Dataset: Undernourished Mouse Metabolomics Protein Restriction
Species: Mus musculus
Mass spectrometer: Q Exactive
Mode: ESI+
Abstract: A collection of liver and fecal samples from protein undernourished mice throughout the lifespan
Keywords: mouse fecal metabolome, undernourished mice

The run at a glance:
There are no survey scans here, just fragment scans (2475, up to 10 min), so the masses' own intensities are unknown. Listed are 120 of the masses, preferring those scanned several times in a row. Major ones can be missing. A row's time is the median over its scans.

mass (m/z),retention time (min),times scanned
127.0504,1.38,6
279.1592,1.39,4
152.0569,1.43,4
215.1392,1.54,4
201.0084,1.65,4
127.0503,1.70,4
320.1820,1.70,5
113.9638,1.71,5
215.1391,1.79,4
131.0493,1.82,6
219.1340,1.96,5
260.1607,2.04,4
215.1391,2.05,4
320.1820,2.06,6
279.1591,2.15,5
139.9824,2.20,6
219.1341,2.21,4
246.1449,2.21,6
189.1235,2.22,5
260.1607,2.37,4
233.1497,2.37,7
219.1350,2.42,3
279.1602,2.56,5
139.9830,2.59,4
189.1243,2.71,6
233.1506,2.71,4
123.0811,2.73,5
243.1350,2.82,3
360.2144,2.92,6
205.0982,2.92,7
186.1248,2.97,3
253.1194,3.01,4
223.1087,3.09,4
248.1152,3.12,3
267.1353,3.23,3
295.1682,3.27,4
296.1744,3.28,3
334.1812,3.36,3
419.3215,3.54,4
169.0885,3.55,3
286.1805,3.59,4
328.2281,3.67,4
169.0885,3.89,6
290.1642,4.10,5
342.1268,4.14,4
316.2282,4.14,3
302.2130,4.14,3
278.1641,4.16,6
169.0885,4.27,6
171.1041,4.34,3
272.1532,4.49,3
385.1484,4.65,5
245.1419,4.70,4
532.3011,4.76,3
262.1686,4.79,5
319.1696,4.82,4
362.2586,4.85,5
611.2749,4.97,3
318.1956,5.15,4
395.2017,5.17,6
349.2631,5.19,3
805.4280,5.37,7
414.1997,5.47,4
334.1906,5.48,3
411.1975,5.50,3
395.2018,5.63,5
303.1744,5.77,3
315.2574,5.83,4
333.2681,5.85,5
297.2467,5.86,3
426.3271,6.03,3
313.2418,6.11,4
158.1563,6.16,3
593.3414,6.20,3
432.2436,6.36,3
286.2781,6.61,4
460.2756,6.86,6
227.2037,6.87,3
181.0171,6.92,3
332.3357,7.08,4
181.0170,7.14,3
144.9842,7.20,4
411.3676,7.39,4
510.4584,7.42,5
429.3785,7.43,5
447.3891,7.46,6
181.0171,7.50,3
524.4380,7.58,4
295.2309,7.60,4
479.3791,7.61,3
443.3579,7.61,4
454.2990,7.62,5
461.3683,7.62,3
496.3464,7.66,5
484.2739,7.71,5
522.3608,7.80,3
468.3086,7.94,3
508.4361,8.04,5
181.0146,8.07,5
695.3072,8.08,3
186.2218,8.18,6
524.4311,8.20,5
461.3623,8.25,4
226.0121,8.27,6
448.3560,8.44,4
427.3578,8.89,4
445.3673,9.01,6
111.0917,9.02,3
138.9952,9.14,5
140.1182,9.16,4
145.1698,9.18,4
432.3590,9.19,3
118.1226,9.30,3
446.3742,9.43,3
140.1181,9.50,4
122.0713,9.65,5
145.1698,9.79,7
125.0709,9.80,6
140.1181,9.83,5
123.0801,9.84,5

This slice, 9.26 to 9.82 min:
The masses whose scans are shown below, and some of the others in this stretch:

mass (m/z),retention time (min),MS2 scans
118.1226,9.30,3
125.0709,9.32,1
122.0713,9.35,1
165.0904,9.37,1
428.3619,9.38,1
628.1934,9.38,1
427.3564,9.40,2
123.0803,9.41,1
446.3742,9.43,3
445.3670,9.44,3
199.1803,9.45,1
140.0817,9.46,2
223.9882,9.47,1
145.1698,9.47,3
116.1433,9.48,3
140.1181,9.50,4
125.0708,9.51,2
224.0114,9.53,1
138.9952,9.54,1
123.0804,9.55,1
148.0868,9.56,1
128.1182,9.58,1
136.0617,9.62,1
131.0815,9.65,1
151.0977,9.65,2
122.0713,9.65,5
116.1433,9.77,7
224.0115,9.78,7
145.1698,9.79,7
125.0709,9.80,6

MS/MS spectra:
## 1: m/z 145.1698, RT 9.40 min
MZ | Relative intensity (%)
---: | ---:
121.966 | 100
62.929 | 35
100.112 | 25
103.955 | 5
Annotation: C8H21N2+; most likely C8H20N2 as [M+H]+. No structure assigned. Much of the strong signal is not assigned to this ion.

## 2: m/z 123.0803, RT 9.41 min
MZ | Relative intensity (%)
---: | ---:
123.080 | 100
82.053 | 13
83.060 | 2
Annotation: Best ion formula, uncertain: C8H11O+. This scan alone may not settle the call.

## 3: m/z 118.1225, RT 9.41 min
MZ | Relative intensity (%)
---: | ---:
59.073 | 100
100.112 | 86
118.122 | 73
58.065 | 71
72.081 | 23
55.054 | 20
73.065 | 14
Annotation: [M+H]+ of C6H15NO, probably N,N-Diethylethanolamine, CCN(CC)CCO. Likely class: Organonitrogen compounds.
Possible structures for C6H15NO [M+H]+ (probability): N,N-Diethylethanolamine, CCN(CC)CCO: 0.85; other: 0.15
Peak assignments: 55.054: C4H7+; 58.065: C3H8N+; 72.081: C4H10N+; 73.065: C4H9O+; 100.112: C6H14N+; 118.122: C6H16NO+ (precursor)

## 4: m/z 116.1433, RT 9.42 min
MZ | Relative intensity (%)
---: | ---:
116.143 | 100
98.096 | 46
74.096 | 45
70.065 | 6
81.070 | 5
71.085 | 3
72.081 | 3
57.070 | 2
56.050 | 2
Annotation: C7H18N+; most likely C7H17N as [M+H]+. No structure assigned.

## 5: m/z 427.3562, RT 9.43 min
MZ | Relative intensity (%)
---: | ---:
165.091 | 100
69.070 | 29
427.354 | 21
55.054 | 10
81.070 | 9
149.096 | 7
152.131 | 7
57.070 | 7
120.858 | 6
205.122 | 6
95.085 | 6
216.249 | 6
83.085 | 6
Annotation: C29H47O2+; most likely C29H46O2 as [M+H]+. No structure assigned. Likely class: Prenol lipids.
Possible structures for C29H46O2 [M+H]+ (probability): CC(C)=CCCC(C)=CCCC(C)CCCC1(C)CCc2c(C)c(O)c(C)c(C)c2O1: 0.49; other: 0.51
Peak assignments: 55.054: C4H7+; 57.070: C4H9+; 69.070: C5H9+; 81.070: C6H9+; 83.085: C6H11+; 95.085: C7H11+; 149.096: C10H13O+; 165.091: C10H13O2+; 205.122: C13H17O2+; 427.354: C29H47O2+ (precursor)

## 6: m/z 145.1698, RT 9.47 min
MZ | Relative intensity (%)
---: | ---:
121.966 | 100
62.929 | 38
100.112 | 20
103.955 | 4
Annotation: C8H21N2+; most likely C8H20N2 as [M+H]+. No structure assigned. Much of the strong signal is not assigned to this ion.

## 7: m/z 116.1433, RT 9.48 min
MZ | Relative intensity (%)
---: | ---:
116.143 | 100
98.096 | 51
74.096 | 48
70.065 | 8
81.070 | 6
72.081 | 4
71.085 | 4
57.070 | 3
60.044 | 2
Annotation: C7H18N+; most likely C7H17N as [M+H]+. No structure assigned.

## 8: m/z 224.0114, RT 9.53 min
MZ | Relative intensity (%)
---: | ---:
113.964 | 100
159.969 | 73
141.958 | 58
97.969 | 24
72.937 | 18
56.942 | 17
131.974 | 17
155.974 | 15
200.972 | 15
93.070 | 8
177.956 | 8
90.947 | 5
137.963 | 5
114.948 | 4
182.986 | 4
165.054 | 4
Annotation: Reads as inorganic or metal-containing ion.

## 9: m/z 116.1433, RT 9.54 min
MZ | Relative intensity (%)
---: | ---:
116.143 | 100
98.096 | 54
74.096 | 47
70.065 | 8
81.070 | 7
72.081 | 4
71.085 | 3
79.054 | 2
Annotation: C7H18N+; most likely C7H17N as [M+H]+. No structure assigned.

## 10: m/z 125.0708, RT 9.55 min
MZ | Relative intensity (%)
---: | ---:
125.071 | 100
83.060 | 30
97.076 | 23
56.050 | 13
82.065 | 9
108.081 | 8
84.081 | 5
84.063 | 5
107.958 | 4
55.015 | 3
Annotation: C6H9N2O+; most likely C6H8N2O as [M+H]+. No structure assigned.
Peak assignments: 56.050: C3H6N+; 82.065: C5H8N+; 83.060: C4H7N2+; 97.076: C5H9N2+; 125.071: C6H9N2O+ (precursor)

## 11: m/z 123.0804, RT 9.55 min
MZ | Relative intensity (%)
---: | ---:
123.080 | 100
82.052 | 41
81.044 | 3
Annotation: Best ion formula, uncertain: C8H11O+. This scan alone may not settle the call.

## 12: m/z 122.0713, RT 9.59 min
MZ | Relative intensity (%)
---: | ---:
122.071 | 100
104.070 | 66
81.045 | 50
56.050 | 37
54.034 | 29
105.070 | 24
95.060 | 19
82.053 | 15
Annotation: Best ion formula, uncertain: C6H8N3+.
Peak assignments: 54.034: C3H4N+; 56.050: C3H6N+; 81.045: C4H5N2+; 95.060: C5H7N2+; 122.071: C6H8N3+ (precursor)

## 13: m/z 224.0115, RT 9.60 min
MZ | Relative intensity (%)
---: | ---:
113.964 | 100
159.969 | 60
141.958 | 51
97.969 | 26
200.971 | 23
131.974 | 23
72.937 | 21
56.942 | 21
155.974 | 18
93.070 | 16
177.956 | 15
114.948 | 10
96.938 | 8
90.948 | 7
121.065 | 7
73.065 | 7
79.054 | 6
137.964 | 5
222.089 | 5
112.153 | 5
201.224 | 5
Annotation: Reads as inorganic or metal-containing ion.

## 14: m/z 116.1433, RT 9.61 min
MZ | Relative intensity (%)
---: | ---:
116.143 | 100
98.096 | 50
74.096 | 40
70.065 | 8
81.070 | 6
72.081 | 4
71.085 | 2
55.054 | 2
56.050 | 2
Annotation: C7H18N+; most likely C7H17N as [M+H]+. No structure assigned.

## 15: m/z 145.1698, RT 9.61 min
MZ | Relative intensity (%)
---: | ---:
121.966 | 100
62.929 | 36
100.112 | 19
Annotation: C8H21N2+; most likely C8H20N2 as [M+H]+. No structure assigned. Much of the strong signal is not assigned to this ion.

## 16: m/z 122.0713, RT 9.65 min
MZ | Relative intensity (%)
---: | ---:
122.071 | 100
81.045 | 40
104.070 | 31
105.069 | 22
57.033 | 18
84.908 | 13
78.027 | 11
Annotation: The ion is C6H8N3+.

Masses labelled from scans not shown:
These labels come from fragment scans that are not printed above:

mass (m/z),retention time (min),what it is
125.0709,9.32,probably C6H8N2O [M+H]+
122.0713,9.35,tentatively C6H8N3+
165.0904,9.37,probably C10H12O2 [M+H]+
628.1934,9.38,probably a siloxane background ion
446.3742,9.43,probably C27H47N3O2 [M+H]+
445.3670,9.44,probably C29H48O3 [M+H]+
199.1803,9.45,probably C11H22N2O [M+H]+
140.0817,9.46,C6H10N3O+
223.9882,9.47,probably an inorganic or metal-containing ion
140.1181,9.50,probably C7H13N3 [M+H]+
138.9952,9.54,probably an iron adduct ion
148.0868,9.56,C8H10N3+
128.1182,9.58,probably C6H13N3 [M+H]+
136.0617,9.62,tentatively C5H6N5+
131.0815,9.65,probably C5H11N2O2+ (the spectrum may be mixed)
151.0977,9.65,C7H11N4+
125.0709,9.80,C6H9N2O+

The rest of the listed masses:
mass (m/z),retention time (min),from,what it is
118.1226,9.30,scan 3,"likely N,N-Diethylethanolamine, C6H15NO [M+H]+, usually a lab contaminant"
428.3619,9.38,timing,probably [M+H-H2O]+ of the molecule that gives 446.3742 (C27H47N3O2)
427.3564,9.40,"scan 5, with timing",probably [M+H-H2O]+ of the molecule that gives 445.3670 (C29H48O3)
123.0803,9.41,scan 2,tentatively C8H11O+
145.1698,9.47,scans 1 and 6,probably C8H20N2 [M+H]+ (the spectrum may be mixed)
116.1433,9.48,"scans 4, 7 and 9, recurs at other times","probably C7H17N [M+H]+ (perhaps background, or a peak's tail)"
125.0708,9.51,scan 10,probably C6H8N2O [M+H]+
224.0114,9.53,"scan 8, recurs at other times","probably an inorganic or metal-containing ion (perhaps background, or a peak's tail)"
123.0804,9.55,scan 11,tentatively C8H11O+
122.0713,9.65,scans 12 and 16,tentatively C6H8N3+
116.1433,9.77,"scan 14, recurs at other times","probably C7H17N [M+H]+ (perhaps background, or a peak's tail)"
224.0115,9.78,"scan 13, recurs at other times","probably an inorganic or metal-containing ion (perhaps background, or a peak's tail)"
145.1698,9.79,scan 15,probably C8H20N2 [M+H]+ (the spectrum may be mixed)

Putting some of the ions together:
- At 9.43 min, 2 masses probably come from one molecule, C27H47N3O2: 446.3742 [M+H]+ and 428.3619 [M+H-H2O]+.
- At 9.44 min, 2 masses probably come from one molecule, C29H48O3: 445.3670 [M+H]+ and 427.3564 [M+H-H2O]+.